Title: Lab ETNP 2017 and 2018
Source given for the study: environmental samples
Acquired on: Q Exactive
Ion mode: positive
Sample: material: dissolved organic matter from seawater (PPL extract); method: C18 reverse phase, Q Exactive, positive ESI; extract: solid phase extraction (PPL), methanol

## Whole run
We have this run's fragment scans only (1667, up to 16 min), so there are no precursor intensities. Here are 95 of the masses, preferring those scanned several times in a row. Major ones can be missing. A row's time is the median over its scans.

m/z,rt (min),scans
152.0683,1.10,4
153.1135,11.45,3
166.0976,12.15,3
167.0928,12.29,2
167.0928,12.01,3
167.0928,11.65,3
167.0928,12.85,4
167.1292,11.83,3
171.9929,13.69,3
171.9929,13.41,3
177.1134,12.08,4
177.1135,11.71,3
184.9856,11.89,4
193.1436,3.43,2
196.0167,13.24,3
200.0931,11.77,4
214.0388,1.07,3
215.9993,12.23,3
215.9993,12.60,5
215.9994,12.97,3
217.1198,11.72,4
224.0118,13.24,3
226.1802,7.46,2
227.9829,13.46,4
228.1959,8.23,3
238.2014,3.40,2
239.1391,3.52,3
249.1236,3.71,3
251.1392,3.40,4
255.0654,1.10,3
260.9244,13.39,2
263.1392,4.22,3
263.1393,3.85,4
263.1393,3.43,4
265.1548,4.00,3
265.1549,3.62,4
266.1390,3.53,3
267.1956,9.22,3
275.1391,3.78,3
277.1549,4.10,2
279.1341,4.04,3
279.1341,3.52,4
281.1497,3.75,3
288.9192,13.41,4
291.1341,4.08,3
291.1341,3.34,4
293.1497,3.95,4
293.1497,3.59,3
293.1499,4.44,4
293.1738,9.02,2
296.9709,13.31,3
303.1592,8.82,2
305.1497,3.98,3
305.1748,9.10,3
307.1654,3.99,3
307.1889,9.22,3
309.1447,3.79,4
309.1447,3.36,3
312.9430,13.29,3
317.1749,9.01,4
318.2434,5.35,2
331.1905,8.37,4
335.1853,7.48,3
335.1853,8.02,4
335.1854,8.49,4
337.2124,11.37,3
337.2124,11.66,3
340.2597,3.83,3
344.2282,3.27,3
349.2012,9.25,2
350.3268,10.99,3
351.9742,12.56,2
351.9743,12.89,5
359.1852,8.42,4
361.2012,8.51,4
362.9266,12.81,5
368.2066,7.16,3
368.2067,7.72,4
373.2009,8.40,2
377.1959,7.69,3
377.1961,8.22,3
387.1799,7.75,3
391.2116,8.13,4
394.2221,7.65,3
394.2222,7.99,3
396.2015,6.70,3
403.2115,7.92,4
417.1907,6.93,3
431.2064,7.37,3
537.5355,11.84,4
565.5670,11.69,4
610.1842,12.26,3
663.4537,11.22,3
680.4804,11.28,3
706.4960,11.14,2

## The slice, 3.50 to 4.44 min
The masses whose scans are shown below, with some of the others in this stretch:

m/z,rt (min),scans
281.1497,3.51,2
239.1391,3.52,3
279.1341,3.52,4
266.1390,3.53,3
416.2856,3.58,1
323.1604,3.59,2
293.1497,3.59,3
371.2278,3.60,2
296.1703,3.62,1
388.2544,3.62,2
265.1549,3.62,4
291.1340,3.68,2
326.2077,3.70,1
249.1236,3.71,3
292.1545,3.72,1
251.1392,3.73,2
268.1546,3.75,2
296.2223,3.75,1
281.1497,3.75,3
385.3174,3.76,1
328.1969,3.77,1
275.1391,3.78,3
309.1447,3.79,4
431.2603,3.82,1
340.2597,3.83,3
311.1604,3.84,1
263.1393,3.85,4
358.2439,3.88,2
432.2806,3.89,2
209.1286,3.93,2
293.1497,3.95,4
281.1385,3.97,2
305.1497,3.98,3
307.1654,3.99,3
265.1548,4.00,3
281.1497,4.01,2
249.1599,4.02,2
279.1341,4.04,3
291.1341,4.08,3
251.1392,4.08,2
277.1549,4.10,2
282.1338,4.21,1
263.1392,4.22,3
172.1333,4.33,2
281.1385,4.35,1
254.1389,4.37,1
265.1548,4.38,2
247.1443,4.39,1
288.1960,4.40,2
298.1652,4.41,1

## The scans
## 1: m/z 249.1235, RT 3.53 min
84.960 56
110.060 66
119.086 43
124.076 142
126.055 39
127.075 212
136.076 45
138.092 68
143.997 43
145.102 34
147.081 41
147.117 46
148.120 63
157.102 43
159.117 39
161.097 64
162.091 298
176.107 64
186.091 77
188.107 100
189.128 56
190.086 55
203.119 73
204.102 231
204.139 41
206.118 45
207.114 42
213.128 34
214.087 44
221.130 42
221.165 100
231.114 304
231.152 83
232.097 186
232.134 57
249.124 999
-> The ion is C13H17N2O3+. (p = 0.98).
Fragment ions:
- m/z 110.060 C6H8NO+ (C7H9NO2 lost)
- m/z 119.086 C9H11+ (C4H6N2O3 lost)
- m/z 124.076 C7H10NO+ (C6H7NO2 lost)
- m/z 126.055 C6H8NO2+ (C7H9NO lost)
- m/z 127.075 C7H11O2+ (C6H6N2O lost)
- m/z 136.076 C8H10NO+ (C5H7NO2 lost)
- m/z 138.092 C8H12NO+ (C5H5NO2 lost)
- m/z 145.102 C11H13+ (C2H4N2O3 lost)
- m/z 147.081 C10H11O+ (C3H6N2O2 lost)
- m/z 147.117 C11H15+ (C2H2N2O3 lost)
- m/z 157.102 C12H13+ (CH4N2O3 lost)
- m/z 159.117 C12H15+ (CH2N2O3 lost)
- m/z 161.097 C11H13O+ (C2H4N2O2 lost)
- m/z 162.091 C10H12NO+ (C3H5NO2 lost)
- m/z 176.107 C11H14NO+ (C2H3NO2 lost)
- m/z 186.091 C12H12NO+ (CH5NO2 lost)
- m/z 188.107 C12H14NO+ (CH3NO2 lost)
- m/z 190.086 C11H12NO2+ (C2H5NO lost)
- m/z 203.119 C12H15N2O+ (CH2O2 lost)
- m/z 204.102 C12H14NO2+ (CH3NO lost)
- m/z 206.118 C12H16NO2+ (HNCO lost)
- m/z 214.087 C13H12NO2+ (H2O + NH3 lost)
- m/z 231.114 C13H15N2O2+ (H2O lost)
- m/z 232.097 C13H14NO3+ (NH3 lost)
- m/z 249.124 precursor

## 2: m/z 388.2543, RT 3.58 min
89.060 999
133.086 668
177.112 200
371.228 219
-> C16H34O9, seen as [M+NH4]+; assigned to Octaethylene glycol, OCCOCCOCCOCCOCCOCCOCCOCCO. (p = 0.91). Class: Organooxygen compounds.
Candidates for C16H34O9 [M+NH4]+, with the chance of each:
- 0.91 Octaethylene glycol, OCCOCCOCCOCCOCCOCCOCCOCCO
- 0.09 none of these
Fragment ions:
- m/z 89.060 C4H9O2+ (piece *CCOCCO)
- m/z 133.086 C6H13O3+ (piece *CCOCCOCCO)
- m/z 177.112 C8H17O4+ (piece *CCOCCOCCOCCO)
- m/z 371.228 C16H35O9+ (NH3 lost)

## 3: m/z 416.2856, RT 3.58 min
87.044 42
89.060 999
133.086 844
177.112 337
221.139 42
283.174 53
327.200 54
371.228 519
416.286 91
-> C18H42NO9+; most likely C18H38O9 as [M+NH4]+. No structure assigned. (p = 0.84). Class: Organooxygen compounds.
Candidates for C18H38O9 [M+NH4]+, with the chance of each:
- 0.41 3,6,9,12,15,18,21,24-octaoxahexacosan-1-ol, CCOCCOCCOCCOCCOCCOCCOCCOCCO
- 0.59 none of these
Fragment ions:
- m/z 87.044 C4H7O2+
- m/z 89.060 C4H9O2+
- m/z 133.086 C6H13O3+
- m/z 177.112 C8H17O4+
- m/z 221.139 C10H21O5+
- m/z 371.228 C16H35O9+ (C2H7N lost)
- m/z 416.286 precursor

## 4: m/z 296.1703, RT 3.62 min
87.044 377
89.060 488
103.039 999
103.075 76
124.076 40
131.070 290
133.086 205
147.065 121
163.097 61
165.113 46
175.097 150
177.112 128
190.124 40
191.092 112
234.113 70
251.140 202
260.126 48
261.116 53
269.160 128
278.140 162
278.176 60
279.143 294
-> Tentatively 1,4,7,10,13,16-hexaoxacyclooctadecan-2-one, O=C1COCCOCCOCCOCCOCCO1 (C12H22O7, [M+NH4]+). (p = 0.63).
Candidates for C12H22O7 [M+NH4]+, with the chance of each:
- 0.63 1,4,7,10,13,16-hexaoxacyclooctadecan-2-one, O=C1COCCOCCOCCOCCOCCO1
- 0.37 none of these
Fragment ions:
- m/z 87.044 C4H7O2+
- m/z 89.060 C4H9O2+
- m/z 103.039 C4H7O3+ (C8H19NO4 lost)
- m/z 103.075 C5H11O2+ (C7H15NO5 lost)
- m/z 131.070 C6H11O3+ (C6H15NO4 lost)
- m/z 133.086 C6H13O3+ (C6H13NO4 lost)
- m/z 147.065 C6H11O4+ (C6H15NO3 lost)
- m/z 163.097 C7H15O4+ (C5H11NO3 lost)
- m/z 165.113 C7H17O4+ (C5H9NO3 lost)
- m/z 175.097 C8H15O4+ (C4H11NO3 lost)
- m/z 177.112 C8H17O4+ (C4H9NO3 lost)
- m/z 191.092 C8H15O5+ (C4H11NO2 lost)
- m/z 269.160 C11H25O7+ (HCN lost)
- m/z 279.143 C12H23O7+ (NH3 lost)

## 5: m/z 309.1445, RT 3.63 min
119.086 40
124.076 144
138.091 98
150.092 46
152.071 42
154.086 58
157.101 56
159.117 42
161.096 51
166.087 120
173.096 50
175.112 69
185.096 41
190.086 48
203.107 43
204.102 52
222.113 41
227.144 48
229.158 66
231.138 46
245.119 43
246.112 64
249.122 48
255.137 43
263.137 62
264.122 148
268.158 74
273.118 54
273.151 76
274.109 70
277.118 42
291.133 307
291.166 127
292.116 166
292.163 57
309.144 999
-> The ion is C15H21N2O5+. (p = 0.98).
Fragment ions:
- m/z 119.086 C9H11+ (C6H10N2O5 lost)
- m/z 124.076 C7H10NO+ (C8H11NO4 lost)
- m/z 138.091 C8H12NO+ (C7H9NO4 lost)
- m/z 150.092 C9H12NO+ (C6H9NO4 lost)
- m/z 152.071 C8H10NO2+ (C7H11NO3 lost)
- m/z 154.086 C8H12NO2+ (C7H9NO3 lost)
- m/z 157.101 C12H13+ (C3H8N2O5 lost)
- m/z 159.117 C12H15+ (C3H6N2O5 lost)
- m/z 161.096 C11H13O+ (C4H8N2O4 lost)
- m/z 166.087 C9H12NO2+ (C6H9NO3 lost)
- m/z 173.096 C12H13O+ (C3H8N2O4 lost)
- m/z 175.112 C12H15O+ (C3H6N2O4 lost)
- m/z 185.096 C13H13O+ (C2H8N2O4 lost)
- m/z 190.086 C11H12NO2+ (C4H9NO3 lost)
- m/z 203.107 C13H15O2+ (C2H6N2O3 lost)
- m/z 204.102 C12H14NO2+ (C3H7NO3 lost)
- m/z 222.113 C12H16NO3+ (C3H5NO2 lost)
- m/z 246.112 C14H16NO3+ (CH5NO2 lost)
- m/z 277.118 C14H17N2O4+ (CH4O lost)
- m/z 309.144 precursor

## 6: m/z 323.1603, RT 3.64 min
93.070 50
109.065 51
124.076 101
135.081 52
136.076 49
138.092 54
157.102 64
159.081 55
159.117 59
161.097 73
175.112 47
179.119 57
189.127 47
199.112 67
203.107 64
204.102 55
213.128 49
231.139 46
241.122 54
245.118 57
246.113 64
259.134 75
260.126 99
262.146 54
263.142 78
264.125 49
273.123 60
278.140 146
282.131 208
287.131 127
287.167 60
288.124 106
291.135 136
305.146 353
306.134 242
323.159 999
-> Tentative composition C16H23N2O5+. (p = 0.75).
Fragment ions:
- m/z 93.070 C7H9+
- m/z 109.065 C7H9O+
- m/z 124.076 C7H10NO+ (C9H13NO4 lost)
- m/z 135.081 C9H11O+ (C7H12N2O4 lost)
- m/z 136.076 C8H10NO+ (C8H13NO4 lost)
- m/z 138.092 C8H12NO+ (C8H11NO4 lost)
- m/z 157.102 C12H13+ (C4H10N2O5 lost)
- m/z 159.081 C11H11O+ (C5H12N2O4 lost)
- m/z 159.117 C12H15+ (C4H8N2O5 lost)
- m/z 161.097 C11H13O+ (C5H10N2O4 lost)
- m/z 175.112 C12H15O+ (C4H8N2O4 lost)
- m/z 179.119 C10H15N2O+ (C6H8O4 lost)
- m/z 189.127 C13H17O+ (C3H6N2O4 lost)
- m/z 199.112 C14H15O+ (C2H8N2O4 lost)
- m/z 203.107 C13H15O2+ (C3H8N2O3 lost)
- m/z 204.102 C12H14NO2+ (C4H9NO3 lost)
- m/z 213.128 C15H17O+ (CH6N2O4 lost)
- m/z 231.139 C15H19O2+ (CH4N2O3 lost)
- m/z 245.118 C15H17O3+ (CH6N2O2 lost)
- m/z 246.113 C14H16NO3+ (C2H7NO2 lost)
- m/z 273.123 C15H17N2O3+
- m/z 288.124 C16H18NO4+ (H2O + NH3 lost)
- m/z 291.135 C15H19N2O4+ (CH4O lost)
- m/z 306.134 C16H20NO5+ (NH3 lost)
- m/z 323.159 precursor

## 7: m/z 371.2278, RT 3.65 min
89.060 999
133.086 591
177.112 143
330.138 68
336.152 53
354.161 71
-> Elutes with scan 2, and together they fit one molecule, C16H34O9, as [M+NH4]+ there and [M+H]+ here. Likely Octaethylene glycol, OCCOCCOCCOCCOCCOCCOCCOCCO (C16H34O9, [M+H]+). (p = 0.89). Class: Organooxygen compounds.
Candidates for C16H34O9 [M+H]+, with the chance of each:
- 0.89 Octaethylene glycol, OCCOCCOCCOCCOCCOCCOCCOCCO
- 0.11 none of these
Fragment ions:
- m/z 89.060 C4H9O2+ (piece *CCOCCO)
- m/z 133.086 C6H13O3+ (piece *CCOCCOCCO)
- m/z 177.112 C8H17O4+ (piece *CCOCCOCCOCCO)

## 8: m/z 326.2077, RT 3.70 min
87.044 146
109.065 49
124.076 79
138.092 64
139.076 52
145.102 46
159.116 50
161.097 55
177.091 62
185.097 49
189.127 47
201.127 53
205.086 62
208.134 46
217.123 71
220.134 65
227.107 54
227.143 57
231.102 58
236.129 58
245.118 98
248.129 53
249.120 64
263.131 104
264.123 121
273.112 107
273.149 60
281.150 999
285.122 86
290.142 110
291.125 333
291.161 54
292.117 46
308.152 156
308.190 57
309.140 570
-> Neutral losses: C2H7N to 281.150. Low-mass fragments fit 139.076 C8H11O2+, 138.092 C8H12NO+, 124.076 C7H10NO+, 87.044 C4H7O2+.

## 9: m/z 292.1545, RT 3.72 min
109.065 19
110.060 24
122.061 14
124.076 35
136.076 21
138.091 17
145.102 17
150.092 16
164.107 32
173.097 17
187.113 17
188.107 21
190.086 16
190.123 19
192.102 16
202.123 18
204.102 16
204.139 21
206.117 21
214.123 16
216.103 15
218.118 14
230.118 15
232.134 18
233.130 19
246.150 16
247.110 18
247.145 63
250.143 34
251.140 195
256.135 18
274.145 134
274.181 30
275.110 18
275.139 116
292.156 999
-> Tentative composition C16H22NO4+.

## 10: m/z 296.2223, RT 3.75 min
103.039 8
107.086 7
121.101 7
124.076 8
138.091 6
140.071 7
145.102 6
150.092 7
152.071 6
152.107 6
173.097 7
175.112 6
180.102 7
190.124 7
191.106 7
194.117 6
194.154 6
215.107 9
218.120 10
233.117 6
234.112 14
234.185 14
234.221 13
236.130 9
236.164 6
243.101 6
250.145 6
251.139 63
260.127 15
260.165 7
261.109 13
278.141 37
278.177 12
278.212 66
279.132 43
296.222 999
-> Tentative composition C17H30NO3+.

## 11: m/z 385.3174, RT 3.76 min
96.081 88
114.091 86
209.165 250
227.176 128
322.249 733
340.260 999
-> Tentative formulas, best first: C20H41N4O3+ 0.80. If right, neutral C20H40N4O3, [M+H]+. Assuming C20H41N4O3+: assigned ions: 340.260 C18H34N3O3+, 322.249 C18H32N3O2+, 227.176 C12H23N2O2+, 209.165 C12H21N2O+, 114.091 C6H12NO+, 96.081 C6H10N+. Neutral losses: C2H7N to 340.260.

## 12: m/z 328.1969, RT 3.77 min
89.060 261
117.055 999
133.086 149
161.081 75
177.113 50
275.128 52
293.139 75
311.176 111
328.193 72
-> [M+NH4]+ of C13H26O8; a weak lead is COC(=O)COCCOCCOCCOCCOCCO or something close to it. (p = 0.52).
Candidates for C13H26O8 [M+NH4]+, with the chance of each:
- 0.24 COC(=O)COCCOCCOCCOCCOCCO
- 0.76 none of these
Fragment ions:
- m/z 89.060 C4H9O2+
- m/z 117.055 C5H9O3+
- m/z 133.086 C6H13O3+ (C7H17NO5 lost)
- m/z 161.081 C7H13O4+
- m/z 177.113 C8H17O4+ (C5H13NO4 lost)
- m/z 328.193 precursor

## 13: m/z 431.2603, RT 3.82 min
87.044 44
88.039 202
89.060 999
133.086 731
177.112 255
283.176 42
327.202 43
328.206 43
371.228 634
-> C17H39N2O10+; most likely C17H35NO10 as [M+NH4]+. No structure assigned. (p = 0.80).
Candidates for C17H35NO10 [M+NH4]+, with the chance of each:
- 0.22 NC(=O)OCCOCCOCCOCCOCCOCCOCCOCCO (in silico)
- 0.78 none of these
Fragment ions:
- m/z 87.044 C4H7O2+
- m/z 88.039 C3H6NO2+
- m/z 89.060 C4H9O2+
- m/z 133.086 C6H13O3+
- m/z 177.112 C8H17O4+
- m/z 283.176 C12H27O7+ (C5H12N2O3 lost)
- m/z 327.202 C14H31O8+ (C3H8N2O2 lost)
- m/z 371.228 C16H35O9+ (CH4N2O lost)

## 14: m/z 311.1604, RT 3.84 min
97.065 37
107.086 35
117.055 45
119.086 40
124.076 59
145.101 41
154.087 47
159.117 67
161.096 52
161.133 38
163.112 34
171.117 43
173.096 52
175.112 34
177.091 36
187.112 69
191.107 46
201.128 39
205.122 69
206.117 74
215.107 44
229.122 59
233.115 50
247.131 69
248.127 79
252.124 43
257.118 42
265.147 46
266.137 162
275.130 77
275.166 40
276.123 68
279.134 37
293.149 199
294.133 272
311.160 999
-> Tentative composition C15H23N2O5+. (p = 0.83).
Fragment ions:
- m/z 97.065 C6H9O+
- m/z 107.086 C8H11+
- m/z 117.055 C5H9O3+ (C10H14N2O2 lost)
- m/z 119.086 C9H11+ (C6H12N2O5 lost)
- m/z 124.076 C7H10NO+ (C8H13NO4 lost)
- m/z 145.101 C11H13+ (C4H10N2O5 lost)
- m/z 154.087 C8H12NO2+ (C7H11NO3 lost)
- m/z 159.117 C12H15+ (C3H8N2O5 lost)
- m/z 161.096 C11H13O+ (C4H10N2O4 lost)
- m/z 161.133 C12H17+ (C3H6N2O5 lost)
- m/z 163.112 C11H15O+ (C4H8N2O4 lost)
- m/z 171.117 C13H15+ (C2H8N2O5 lost)
- m/z 173.096 C12H13O+ (C3H10N2O4 lost)
- m/z 175.112 C12H15O+ (C3H8N2O4 lost)
- m/z 177.091 C11H13O2+ (C4H10N2O3 lost)
- m/z 187.112 C13H15O+ (C2H8N2O4 lost)
- m/z 191.107 C12H15O2+ (C3H8N2O3 lost)
- m/z 201.128 C14H17O+ (CH6N2O4 lost)
- m/z 205.122 C13H17O2+ (C2H6N2O3 lost)
- m/z 206.117 C12H16NO2+ (C3H7NO3 lost)
- m/z 215.107 C14H15O2+
- m/z 252.124 C13H18NO4+ (C2H5NO lost)
- m/z 276.123 C15H18NO4+ (H2O + NH3 lost)
- m/z 279.134 C14H19N2O4+ (CH4O lost)
- m/z 293.149 C15H21N2O4+ (H2O lost)
- m/z 311.160 precursor

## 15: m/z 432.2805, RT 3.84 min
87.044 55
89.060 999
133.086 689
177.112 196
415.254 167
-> Likely Nonaethylene glycol, OCCOCCOCCOCCOCCOCCOCCOCCOCCO (C18H38O10, [M+NH4]+). (p = 0.88). Class: Organooxygen compounds.
Candidates for C18H38O10 [M+NH4]+, with the chance of each:
- 0.88 Nonaethylene glycol, OCCOCCOCCOCCOCCOCCOCCOCCOCCO
- 0.12 none of these
Fragment ions:
- m/z 87.044 C4H7O2+
- m/z 89.060 C4H9O2+ (piece *CCOCCO)
- m/z 133.086 C6H13O3+ (piece *CCOCCOCCO)
- m/z 177.112 C8H17O4+ (piece *CCOCCOCCOCCO)
- m/z 415.254 C18H39O10+ (NH3 lost)

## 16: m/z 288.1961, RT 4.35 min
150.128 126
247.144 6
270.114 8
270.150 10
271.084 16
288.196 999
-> The ion is C18H26NO2+. (p = 0.96).
Fragment ions:
- m/z 150.128 C10H16N+ (C8H10O2 lost)
- m/z 288.196 precursor

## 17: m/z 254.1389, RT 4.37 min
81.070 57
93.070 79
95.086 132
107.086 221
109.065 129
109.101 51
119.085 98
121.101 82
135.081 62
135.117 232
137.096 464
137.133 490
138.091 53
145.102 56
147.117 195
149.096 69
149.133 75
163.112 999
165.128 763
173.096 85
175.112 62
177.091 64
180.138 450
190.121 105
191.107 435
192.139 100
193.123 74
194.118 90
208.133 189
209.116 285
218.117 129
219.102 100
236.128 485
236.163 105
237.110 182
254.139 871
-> The ion is C13H20NO4+. (p = 0.99).
Fragment ions:
- m/z 81.070 C6H9+ (C7H11NO4 lost)
- m/z 93.070 C7H9+ (C6H11NO4 lost)
- m/z 95.086 C7H11+ (C6H9NO4 lost)
- m/z 107.086 C8H11+ (C5H9NO4 lost)
- m/z 109.065 C7H9O+ (C6H11NO3 lost)
- m/z 109.101 C8H13+ (C5H7NO4 lost)
- m/z 119.085 C9H11+ (C4H9NO4 lost)
- m/z 121.101 C9H13+ (C4H7NO4 lost)
- m/z 135.081 C9H11O+ (C4H9NO3 lost)
- m/z 135.117 C10H15+ (C3H5NO4 lost)
- m/z 137.096 C9H13O+ (C4H7NO3 lost)
- m/z 137.133 C10H17+ (C3H3NO4 lost)
- m/z 138.091 C8H12NO+ (C5H8O3 lost)
- m/z 145.102 C11H13+ (C2H7NO4 lost)
- m/z 147.117 C11H15+ (C2H5NO4 lost)
- m/z 149.096 C10H13O+ (C3H7NO3 lost)
- m/z 149.133 C11H17+ (C2H3NO4 lost)
- m/z 163.112 C11H15O+ (C2H5NO3 lost)
- m/z 165.128 C11H17O+ (C2H3NO3 lost)
- m/z 173.096 C12H13O+
- m/z 175.112 C12H15O+ (CH5NO3 lost)
- m/z 177.091 C11H13O2+ (C2H7NO2 lost)
- m/z 180.138 C11H18NO+ (C2H2O3 lost)
- m/z 191.107 C12H15O2+ (CH5NO2 lost)
- m/z 192.139 C12H18NO+ (CH2O3 lost)
- m/z 193.123 C12H17O2+ (CH3NO2 lost)
- m/z 194.118 C11H16NO2+ (C2H4O2 lost)
- m/z 208.133 C12H18NO2+ (CH2O2 lost)
- m/z 218.117 C13H16NO2+ (2 H2O lost)
- m/z 219.102 C13H15O3+ (H2O + NH3 lost)
- m/z 236.128 C13H18NO3+ (H2O lost)
- m/z 254.139 precursor

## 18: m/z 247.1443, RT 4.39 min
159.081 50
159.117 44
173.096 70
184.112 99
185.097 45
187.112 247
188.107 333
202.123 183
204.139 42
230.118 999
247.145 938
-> The ion is C14H19N2O2+. (p = 0.99).
Fragment ions:
- m/z 159.081 C11H11O+ (C3H8N2O lost)
- m/z 159.117 C12H15+ (C2H4N2O2 lost)
- m/z 173.096 C12H13O+ (C2H6N2O lost)
- m/z 184.112 C13H14N+ (CH5NO2 lost)
- m/z 185.097 C13H13O+ (CH6N2O lost)
- m/z 187.112 C13H15O+ (CH4N2O lost)
- m/z 188.107 C12H14NO+ (C2H5NO lost)
- m/z 202.123 C13H16NO+ (CH3NO lost)
- m/z 204.139 C13H18NO+ (HNCO lost)
- m/z 230.118 C14H16NO2+ (NH3 lost)
- m/z 247.145 precursor

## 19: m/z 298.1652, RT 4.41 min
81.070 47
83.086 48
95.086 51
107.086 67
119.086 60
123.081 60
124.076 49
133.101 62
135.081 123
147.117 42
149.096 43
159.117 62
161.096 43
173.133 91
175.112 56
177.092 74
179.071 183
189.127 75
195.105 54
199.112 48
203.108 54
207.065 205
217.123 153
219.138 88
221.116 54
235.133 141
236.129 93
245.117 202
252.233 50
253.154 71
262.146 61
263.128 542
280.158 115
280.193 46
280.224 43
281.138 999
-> C15H24NO5+; most likely C15H20O5 as [M+NH4]+. No structure assigned. (p = 0.94).
Fragment ions:
- m/z 81.070 C6H9+
- m/z 83.086 C6H11+
- m/z 95.086 C7H11+
- m/z 107.086 C8H11+ (C7H13NO5 lost)
- m/z 119.086 C9H11+ (C6H13NO5 lost)
- m/z 123.081 C8H11O+ (C7H13NO4 lost)
- m/z 133.101 C10H13+ (C5H11NO5 lost)
- m/z 135.081 C9H11O+ (C6H13NO4 lost)
- m/z 147.117 C11H15+ (C4H9NO5 lost)
- m/z 149.096 C10H13O+ (C5H11NO4 lost)
- m/z 159.117 C12H15+ (C3H9NO5 lost)
- m/z 161.096 C11H13O+ (C4H11NO4 lost)
- m/z 173.133 C13H17+ (C2H7NO5 lost)
- m/z 175.112 C12H15O+ (C3H9NO4 lost)
- m/z 177.092 C11H13O2+ (C4H11NO3 lost)
- m/z 179.071 C10H11O3+ (C5H13NO2 lost)
- m/z 189.127 C13H17O+ (C2H7NO4 lost)
- m/z 199.112 C14H15O+
- m/z 203.108 C13H15O2+
- m/z 217.123 C14H17O2+
- m/z 219.138 C14H19O2+ (CH5NO3 lost)
- m/z 235.133 C14H19O3+ (CH5NO2 lost)
- m/z 236.129 C13H18NO3+ (C2H6O2 lost)
- m/z 245.117 C15H17O3+ (2 H2O + NH3 lost)
- m/z 263.128 C15H19O4+ (H2O + NH3 lost)
- m/z 281.138 C15H21O5+ (NH3 lost)

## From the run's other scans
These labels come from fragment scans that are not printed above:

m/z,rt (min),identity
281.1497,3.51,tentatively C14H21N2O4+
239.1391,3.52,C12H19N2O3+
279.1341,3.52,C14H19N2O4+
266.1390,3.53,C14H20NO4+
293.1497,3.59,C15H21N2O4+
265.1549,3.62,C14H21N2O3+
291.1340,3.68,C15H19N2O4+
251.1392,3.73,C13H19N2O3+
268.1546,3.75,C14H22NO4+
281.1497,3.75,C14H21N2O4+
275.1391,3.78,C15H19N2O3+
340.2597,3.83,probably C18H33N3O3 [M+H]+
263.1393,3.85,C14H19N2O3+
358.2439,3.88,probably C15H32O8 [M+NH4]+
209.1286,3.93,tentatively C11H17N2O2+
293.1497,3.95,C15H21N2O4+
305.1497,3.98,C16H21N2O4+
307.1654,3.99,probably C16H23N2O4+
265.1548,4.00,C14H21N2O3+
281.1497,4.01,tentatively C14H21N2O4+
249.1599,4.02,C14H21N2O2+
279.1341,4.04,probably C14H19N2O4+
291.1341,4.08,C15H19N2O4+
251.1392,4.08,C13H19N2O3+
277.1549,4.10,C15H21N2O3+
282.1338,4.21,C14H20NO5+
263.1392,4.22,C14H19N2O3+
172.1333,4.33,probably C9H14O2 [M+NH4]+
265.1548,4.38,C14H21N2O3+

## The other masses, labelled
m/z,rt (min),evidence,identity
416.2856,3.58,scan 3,"probably C18H38O9 [M+NH4]+, in a PEG-type series, so probably a contaminant"
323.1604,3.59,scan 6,tentatively C16H23N2O5+
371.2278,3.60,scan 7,"likely Octaethylene glycol, C16H34O9 [M+H]+, usually a lab contaminant"
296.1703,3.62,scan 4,"tentatively 1,4,7,10,13,16-hexaoxacyclooctadecan-2-one, C12H22O7 [M+NH4]+, usually a lab contaminant"
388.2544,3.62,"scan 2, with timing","probably [M+NH4]+ of the molecule that gives 371.2278 (likely Octaethylene glycol), usually a lab contaminant"
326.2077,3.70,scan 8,no label
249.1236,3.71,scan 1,C13H17N2O3+
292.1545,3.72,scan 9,tentatively C16H22NO4+
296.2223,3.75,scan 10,tentatively C17H30NO3+
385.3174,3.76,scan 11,no label
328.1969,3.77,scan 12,"tentatively COC(=O)COCCOCCOCCOCCOCCO or an isomer, C13H26O8 [M+NH4]+, usually a lab contaminant"
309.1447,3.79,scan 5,C15H21N2O5+
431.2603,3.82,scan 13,probably C17H35NO10 [M+NH4]+
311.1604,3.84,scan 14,tentatively C15H23N2O5+
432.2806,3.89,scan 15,"likely Nonaethylene glycol, C18H38O10 [M+NH4]+, usually a lab contaminant"
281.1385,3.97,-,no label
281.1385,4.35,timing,probably [M+H]+ of the molecule that gives 298.1652 (C15H20O5)
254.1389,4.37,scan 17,C13H20NO4+
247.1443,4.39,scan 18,C14H19N2O2+
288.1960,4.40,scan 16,C18H26NO2+
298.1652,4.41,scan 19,probably C15H20O5 [M+NH4]+

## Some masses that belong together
- At 3.60 min, 2 masses probably come from one molecule, likely Octaethylene glycol (C16H34O9), usually a lab contaminant: 371.2278 [M+H]+ and 388.2544 [M+NH4]+.
- At 4.41 min, 2 masses probably come from one molecule, C15H20O5: 298.1652 [M+NH4]+ and 281.1385 [M+H]+.